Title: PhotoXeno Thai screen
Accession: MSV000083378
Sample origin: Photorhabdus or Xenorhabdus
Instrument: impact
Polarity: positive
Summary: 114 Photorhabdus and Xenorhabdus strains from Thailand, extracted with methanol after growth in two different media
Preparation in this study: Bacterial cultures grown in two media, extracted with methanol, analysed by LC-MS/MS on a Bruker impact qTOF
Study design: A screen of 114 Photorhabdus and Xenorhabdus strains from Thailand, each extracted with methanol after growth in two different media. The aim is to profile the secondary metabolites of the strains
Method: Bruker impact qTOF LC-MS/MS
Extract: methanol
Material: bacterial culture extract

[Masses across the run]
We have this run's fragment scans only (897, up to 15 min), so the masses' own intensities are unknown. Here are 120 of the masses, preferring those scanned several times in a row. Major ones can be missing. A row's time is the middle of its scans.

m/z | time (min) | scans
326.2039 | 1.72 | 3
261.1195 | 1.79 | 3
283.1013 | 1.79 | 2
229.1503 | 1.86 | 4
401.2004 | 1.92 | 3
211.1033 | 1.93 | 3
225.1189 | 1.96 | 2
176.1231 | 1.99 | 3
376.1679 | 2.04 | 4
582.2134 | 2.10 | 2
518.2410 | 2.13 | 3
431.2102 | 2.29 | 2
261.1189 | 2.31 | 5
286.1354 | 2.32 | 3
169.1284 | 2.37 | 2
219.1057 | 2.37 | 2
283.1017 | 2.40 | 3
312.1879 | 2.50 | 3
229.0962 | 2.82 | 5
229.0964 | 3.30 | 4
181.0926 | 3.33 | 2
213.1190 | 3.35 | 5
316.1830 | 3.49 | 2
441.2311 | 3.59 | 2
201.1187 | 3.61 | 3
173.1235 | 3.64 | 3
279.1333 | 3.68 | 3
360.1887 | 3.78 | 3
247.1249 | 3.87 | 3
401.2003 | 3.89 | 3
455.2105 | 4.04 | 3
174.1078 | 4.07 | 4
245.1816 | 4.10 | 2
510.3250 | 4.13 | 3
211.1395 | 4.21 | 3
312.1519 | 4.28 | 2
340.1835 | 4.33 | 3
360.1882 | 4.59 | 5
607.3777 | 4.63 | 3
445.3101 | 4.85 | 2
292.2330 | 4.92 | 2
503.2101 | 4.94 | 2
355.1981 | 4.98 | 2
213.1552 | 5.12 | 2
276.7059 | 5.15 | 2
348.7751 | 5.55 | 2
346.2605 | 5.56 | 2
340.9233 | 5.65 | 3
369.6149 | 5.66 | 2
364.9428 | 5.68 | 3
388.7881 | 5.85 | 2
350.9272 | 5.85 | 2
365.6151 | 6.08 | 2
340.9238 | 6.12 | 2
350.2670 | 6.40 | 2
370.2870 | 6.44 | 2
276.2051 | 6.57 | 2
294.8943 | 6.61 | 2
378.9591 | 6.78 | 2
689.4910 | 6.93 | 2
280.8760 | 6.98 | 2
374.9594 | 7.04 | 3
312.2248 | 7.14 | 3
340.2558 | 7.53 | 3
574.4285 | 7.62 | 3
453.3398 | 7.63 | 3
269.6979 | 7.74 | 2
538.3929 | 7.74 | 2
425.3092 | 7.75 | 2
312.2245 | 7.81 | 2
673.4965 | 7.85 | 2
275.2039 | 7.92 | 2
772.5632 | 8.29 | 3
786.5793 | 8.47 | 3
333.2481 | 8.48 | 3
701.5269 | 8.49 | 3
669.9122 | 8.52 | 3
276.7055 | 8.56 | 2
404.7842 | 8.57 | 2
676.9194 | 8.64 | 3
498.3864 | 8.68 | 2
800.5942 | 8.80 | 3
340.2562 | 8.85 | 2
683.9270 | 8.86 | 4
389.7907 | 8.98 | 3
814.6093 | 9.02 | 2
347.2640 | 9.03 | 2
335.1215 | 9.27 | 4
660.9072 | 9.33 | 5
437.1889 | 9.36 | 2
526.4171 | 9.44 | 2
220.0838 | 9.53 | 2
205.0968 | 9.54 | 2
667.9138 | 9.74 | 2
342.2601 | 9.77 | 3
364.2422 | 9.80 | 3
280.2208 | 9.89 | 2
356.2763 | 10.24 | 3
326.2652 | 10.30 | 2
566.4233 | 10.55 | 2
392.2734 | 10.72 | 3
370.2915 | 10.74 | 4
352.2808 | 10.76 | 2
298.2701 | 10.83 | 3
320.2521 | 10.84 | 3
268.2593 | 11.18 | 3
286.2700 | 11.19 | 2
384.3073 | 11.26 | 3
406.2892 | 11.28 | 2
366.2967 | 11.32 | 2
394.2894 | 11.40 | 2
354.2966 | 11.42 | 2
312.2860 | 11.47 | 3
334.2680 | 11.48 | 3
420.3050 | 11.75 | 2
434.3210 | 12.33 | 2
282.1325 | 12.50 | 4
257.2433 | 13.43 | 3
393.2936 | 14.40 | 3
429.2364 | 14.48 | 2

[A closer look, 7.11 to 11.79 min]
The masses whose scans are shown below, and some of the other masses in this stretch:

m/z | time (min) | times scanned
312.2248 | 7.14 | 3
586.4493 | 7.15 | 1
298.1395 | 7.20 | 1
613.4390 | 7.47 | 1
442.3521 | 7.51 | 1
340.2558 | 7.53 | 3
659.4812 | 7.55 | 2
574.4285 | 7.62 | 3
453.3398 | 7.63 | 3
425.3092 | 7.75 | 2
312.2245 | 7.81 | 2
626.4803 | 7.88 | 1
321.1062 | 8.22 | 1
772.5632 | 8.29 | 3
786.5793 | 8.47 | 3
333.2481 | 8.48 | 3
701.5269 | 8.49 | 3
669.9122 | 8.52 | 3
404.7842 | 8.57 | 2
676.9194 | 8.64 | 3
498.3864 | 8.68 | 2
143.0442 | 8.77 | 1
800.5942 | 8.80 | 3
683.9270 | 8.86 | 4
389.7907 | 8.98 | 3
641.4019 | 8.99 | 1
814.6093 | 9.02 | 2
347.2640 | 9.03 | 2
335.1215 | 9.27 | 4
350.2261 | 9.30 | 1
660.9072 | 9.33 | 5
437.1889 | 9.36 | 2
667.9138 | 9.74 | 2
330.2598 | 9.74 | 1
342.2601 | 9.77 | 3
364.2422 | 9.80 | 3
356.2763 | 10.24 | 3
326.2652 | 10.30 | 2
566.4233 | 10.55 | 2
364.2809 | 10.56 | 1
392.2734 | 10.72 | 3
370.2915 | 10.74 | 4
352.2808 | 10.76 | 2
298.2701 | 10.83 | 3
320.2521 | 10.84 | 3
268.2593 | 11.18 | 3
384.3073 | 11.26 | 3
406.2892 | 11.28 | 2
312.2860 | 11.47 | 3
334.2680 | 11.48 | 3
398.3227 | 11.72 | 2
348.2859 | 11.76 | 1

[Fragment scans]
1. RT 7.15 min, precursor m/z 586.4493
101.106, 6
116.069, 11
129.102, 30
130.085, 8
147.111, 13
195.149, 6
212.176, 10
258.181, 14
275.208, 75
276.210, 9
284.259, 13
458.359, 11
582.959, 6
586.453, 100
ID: Fragments with one fitting formula: 116.069 C5H10NO2+, 101.106 C5H13N2+. Formula: undetermined. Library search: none.

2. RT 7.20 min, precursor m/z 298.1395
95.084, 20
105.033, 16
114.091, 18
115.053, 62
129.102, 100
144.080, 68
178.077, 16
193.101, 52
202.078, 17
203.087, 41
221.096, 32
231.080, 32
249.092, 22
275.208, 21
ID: Formula: undetermined. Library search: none.

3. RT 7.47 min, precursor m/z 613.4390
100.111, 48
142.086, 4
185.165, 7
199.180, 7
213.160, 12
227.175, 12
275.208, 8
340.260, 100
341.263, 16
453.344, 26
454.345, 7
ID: Ion C34H57N6O4+, likely [M+H]+ of C34H56N6O4; structure open. Confidence 0.99.
Structure candidates for C34H56N6O4 [M+H]+, most likely first: 0.15 CC(C)C(NC(=O)C(C(C)C)N(C)C)C(=O)N(C)C(C(=O)N(C)C(C(=O)NCCc1c[nH]c2ccccc12)C(C)C)C(C)C (in silico); 0.85 not listed
Peak formulas, by exact mass: 100.111 = C6H14N+; 142.086 = C7H12NO2+; 185.165 = C10H21N2O+; 199.180 = C11H23N2O+; 213.160 = C11H21N2O2+

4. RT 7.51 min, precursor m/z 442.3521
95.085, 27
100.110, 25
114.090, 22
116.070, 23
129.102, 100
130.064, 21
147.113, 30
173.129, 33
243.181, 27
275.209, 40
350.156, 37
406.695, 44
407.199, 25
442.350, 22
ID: Tentative composition C25H48NO5+. A better scan would help confirm this. Some main peaks are unassigned, so the spectrum may be mixed.

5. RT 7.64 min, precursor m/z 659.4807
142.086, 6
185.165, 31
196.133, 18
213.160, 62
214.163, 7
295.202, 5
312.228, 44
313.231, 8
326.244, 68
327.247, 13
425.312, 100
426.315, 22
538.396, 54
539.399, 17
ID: Ion C36H63N6O5+, likely [M+H]+ of C36H62N6O5; structure open. Confidence 0.98.
Structure candidates for C36H62N6O5 [M+H]+, most likely first: 0.18 Rhabdopeptide N, CNC(C(=O)NC(C(=O)N(C)C(C(=O)NC(C(=O)N(C)C(C(=O)NCCc1ccccc1)C(C)C)C(C)C)C(C)C)C(C)C)C(C)C; 0.12 CC(C)C(N)C(=O)N(C)C(C(=O)NC(C(=O)N(C)C(C(=O)N(C)C(C(=O)NCCc1ccccc1)C(C)C)C(C)C)C(C)C)C(C)C (in silico); 0.07 Rhabdopeptide L, CNC(C(=O)NC(C(=O)NC(C(=O)N(C)C(C(=O)N(C)C(C(=O)NCCc1ccccc1)C(C)C)C(C)C)C(C)C)C(C)C)C(C)C; 0.03 Rhabdopeptide M, CNC(C(=O)NC(C(=O)N(C)C(C(=O)N(C)C(C(=O)NC(C(=O)NCCc1ccccc1)C(C)C)C(C)C)C(C)C)C(C)C)C(C)C; 0.60 not listed
Peak formulas, by exact mass: 142.086 = C7H12NO2+; 185.165 = C10H21N2O+; 196.133 = C11H18NO2+; 213.160 = C11H21N2O2+

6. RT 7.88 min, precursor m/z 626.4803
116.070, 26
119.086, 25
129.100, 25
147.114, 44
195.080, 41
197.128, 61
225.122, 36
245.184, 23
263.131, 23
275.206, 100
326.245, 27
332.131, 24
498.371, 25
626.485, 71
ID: Ion C33H64N5O6+, likely [M+H]+ of C33H63N5O6; structure open. A better scan would help confirm this. Confidence 0.73.
Peak formulas, by exact mass: 116.070 = C5H10NO2+; 119.086 = C9H11+; 147.114 = C11H15+; 195.080 = C14H11O+; 197.128 = C10H17N2O2+; 225.122 = C11H17N2O3+; 245.184 = C12H25N2O3+; 275.206 = C12H27N4O3+; 626.485 = C33H64N5O6+ (precursor)

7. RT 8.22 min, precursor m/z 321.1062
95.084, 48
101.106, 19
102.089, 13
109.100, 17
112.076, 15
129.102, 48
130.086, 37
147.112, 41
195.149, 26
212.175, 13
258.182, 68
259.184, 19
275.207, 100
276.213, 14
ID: Fragments with one fitting formula: 101.106 C5H13N2+. Formula: undetermined. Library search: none.

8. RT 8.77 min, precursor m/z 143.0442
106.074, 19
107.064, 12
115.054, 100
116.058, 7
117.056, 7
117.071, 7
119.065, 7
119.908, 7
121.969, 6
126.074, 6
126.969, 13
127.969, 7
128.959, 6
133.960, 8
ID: Tentative composition C5H7N2O3+. Some main peaks are unassigned, so the spectrum may be mixed.

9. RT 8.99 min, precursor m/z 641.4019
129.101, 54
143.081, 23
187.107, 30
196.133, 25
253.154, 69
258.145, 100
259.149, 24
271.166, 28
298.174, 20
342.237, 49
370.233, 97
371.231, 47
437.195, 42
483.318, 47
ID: Formula: undetermined. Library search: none.

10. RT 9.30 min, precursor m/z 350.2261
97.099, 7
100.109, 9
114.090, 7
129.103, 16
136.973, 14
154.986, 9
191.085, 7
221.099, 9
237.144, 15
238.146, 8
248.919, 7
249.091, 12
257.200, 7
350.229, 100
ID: Tentative composition C18H33NNaO4+. This ion alone may not settle the call.

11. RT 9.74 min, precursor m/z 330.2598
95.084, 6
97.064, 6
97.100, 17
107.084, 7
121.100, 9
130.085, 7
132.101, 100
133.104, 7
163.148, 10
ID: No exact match. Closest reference: 3-hydroxy-C12 homoserine lactone, CCCCCCCCCC(O)CC(=O)NC1CCOC1=O ([M+H]+ 300.2169), shifted by +30.0470 (+C2H6). 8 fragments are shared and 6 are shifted. Ion C18H36NO4+, neutral C18H35NO4. The link is tentative.
Peak formulas, by exact mass: 95.084 = C7H11+; 97.064 = C6H9O+; 97.100 = C7H13+; 107.084 = C8H11+; 121.100 = C9H13+; 132.101 = C6H14NO2+; 163.148 = C12H19+

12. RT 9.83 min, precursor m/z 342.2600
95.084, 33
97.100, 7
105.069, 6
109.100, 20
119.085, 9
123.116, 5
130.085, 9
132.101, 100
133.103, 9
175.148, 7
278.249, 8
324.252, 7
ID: Tentative composition C19H36NO4+. Confidence 0.75.
Peak formulas, by exact mass: 95.084 = C7H11+; 97.100 = C7H13+; 105.069 = C8H9+; 109.100 = C8H13+; 119.085 = C9H11+; 123.116 = C9H15+; 130.085 = C6H12NO2+; 132.101 = C6H14NO2+; 175.148 = C13H19+; 278.249 = C18H32NO+; 324.252 = C19H34NO3+

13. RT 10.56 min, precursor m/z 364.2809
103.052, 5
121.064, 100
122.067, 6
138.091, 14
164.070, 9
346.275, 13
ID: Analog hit: 3-hydroxytetradecanoyl dopamine | CCCCCCCCCCCC(O)CC(=O)NCCc1ccc(O)c(O)c1 | [M+H]+ | delta -15.9949 | -O. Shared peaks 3, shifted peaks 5. That gives C22H37NO3 ([M+H]+). Reads as one oxygen fewer (a deoxy form). The formula is firmer than the structure.
Peak formulas, by exact mass: 103.052 = C8H7+; 121.064 = C8H9O+; 138.091 = C8H12NO+; 164.070 = C9H10NO2+; 346.275 = C22H36NO2+

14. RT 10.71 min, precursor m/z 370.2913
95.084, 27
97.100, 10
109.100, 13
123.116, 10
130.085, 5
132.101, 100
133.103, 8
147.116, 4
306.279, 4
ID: Tentative composition C21H40NO4+. Confidence 0.80. Class: Carboxylic acids and derivatives.
Peak formulas, by exact mass: 95.084 = C7H11+; 97.100 = C7H13+; 109.100 = C8H13+; 123.116 = C9H15+; 130.085 = C6H12NO2+; 132.101 = C6H14NO2+; 147.116 = C11H15+; 306.279 = C20H36NO+

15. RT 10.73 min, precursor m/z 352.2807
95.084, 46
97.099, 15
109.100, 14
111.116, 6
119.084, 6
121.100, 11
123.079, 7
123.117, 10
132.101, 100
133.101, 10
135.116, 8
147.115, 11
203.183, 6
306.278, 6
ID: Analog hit: FA 15:2 amide of alanine | [M+H]+ | delta +42.0470 | +C3H6. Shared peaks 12, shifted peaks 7. Likely C21H37NO3, observed as [M+H]+. Treat the relationship as a lead only.
Peak formulas, by exact mass: 95.084 = C7H11+; 97.099 = C7H13+; 109.100 = C8H13+; 111.116 = C8H15+; 119.084 = C9H11+; 121.100 = C9H13+; 123.117 = C9H15+; 132.101 = C6H14NO2+; 133.101 = C10H13+; 135.116 = C10H15+; 147.115 = C11H15+; 306.278 = C20H36NO+

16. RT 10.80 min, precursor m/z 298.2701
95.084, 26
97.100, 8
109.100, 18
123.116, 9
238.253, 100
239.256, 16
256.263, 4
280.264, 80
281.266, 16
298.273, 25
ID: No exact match. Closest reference: N-(10-hydroxy-10-methylundecyl)acetamide, CC(=O)NCCCCCCCCCC(C)(C)O ([M+H]+ 244.2271), shifted by +54.0470 (+C4H6). (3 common, 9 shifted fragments) That gives C18H35NO2 ([M+H]+). The formula is firmer than the structure.
Peak formulas, by exact mass: 95.084 = C7H11+; 97.100 = C7H13+; 109.100 = C8H13+; 123.116 = C9H15+; 238.253 = C16H32N+; 280.264 = C18H34NO+; 298.273 = C18H36NO2+ (precursor)

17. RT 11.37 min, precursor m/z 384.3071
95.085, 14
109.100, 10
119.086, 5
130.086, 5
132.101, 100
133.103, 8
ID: Tentative composition C22H42NO4+. Confidence 0.89.
Peak formulas, by exact mass: 95.085 = C7H11+; 109.100 = C8H13+; 119.086 = C9H11+; 130.086 = C6H12NO2+; 132.101 = C6H14NO2+

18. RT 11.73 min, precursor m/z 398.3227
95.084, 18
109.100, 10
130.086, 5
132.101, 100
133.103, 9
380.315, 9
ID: Composition C23H44NO4+; not identified further. Confidence 0.94. Class: Carboxylic acids and derivatives.
Peak formulas, by exact mass: 95.084 = C7H11+; 109.100 = C8H13+; 130.086 = C6H12NO2+; 132.101 = C6H14NO2+; 380.315 = C23H42NO3+

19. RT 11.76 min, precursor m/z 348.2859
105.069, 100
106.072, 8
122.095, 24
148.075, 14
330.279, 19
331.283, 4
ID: Composition C22H38NO2+; not identified further. Confidence 1.00.
Peak formulas, by exact mass: 105.069 = C8H9+; 122.095 = C8H12N+; 148.075 = C9H10NO+; 330.279 = C22H36NO+

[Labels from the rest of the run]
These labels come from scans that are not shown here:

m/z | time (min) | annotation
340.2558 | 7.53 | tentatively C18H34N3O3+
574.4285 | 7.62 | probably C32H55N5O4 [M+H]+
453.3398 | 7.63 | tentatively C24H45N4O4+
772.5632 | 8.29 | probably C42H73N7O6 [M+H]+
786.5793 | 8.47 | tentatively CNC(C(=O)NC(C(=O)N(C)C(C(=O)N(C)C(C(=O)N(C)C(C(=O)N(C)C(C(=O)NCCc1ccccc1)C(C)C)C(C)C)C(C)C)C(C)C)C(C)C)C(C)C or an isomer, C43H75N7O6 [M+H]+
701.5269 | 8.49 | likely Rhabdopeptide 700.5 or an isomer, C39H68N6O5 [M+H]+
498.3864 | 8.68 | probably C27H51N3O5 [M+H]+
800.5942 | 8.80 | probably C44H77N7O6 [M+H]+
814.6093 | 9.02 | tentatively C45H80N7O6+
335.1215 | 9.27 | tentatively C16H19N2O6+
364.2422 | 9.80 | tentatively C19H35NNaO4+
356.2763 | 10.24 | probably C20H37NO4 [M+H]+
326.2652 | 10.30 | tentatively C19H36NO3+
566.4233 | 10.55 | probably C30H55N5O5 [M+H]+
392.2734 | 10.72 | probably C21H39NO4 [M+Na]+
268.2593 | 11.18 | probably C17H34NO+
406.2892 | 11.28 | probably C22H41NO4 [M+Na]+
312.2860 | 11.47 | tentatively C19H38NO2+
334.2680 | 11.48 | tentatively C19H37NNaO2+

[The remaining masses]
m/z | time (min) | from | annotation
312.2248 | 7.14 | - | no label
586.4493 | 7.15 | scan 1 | no label
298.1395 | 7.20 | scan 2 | no label
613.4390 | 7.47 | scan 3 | probably C34H56N6O4 [M+H]+
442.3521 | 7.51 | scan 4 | tentatively C25H48NO5+ (the spectrum may be mixed)
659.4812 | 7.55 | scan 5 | probably C36H62N6O5 [M+H]+
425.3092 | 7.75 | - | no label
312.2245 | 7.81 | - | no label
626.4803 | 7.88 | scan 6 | probably C33H63N5O6 [M+H]+
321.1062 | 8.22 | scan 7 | no label
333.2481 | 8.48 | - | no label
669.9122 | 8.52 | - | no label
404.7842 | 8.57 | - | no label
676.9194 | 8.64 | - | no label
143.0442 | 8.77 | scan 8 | tentatively C5H7N2O3+ (the spectrum may be mixed)
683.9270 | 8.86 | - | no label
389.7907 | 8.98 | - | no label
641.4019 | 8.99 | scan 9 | no label
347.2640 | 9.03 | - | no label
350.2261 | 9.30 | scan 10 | tentatively C18H33NNaO4+
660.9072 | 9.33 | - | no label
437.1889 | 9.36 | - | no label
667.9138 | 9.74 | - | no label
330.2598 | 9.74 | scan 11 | probably C18H35NO4 [M+H]+
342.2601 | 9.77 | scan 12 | tentatively C19H36NO4+
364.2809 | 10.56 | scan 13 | probably C22H37NO3 [M+H]+
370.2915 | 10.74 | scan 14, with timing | probably [M+H]+ of the molecule that gives 392.2734 (C21H39NO4)
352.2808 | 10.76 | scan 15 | probably C21H37NO3 [M+H]+
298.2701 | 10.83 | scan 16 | probably C18H35NO2 [M+H]+
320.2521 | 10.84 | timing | probably [M+Na]+ of the molecule that gives 298.2701 (C18H35NO2)
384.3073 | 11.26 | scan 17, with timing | probably [M+H]+ of the molecule that gives 406.2892 (C22H41NO4)
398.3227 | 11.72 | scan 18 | C23H44NO4+
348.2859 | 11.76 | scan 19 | C22H38NO2+

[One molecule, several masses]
- At 10.72 min, 2 masses probably come from one molecule, C21H39NO4: 392.2734 [M+Na]+ and 370.2915 [M+H]+.
- At 10.83 min, 2 masses probably come from one molecule, C18H35NO2: 298.2701 [M+H]+ and 320.2521 [M+Na]+.
- At 11.28 min, 2 masses probably come from one molecule, C22H41NO4: 406.2892 [M+Na]+ and 384.3073 [M+H]+.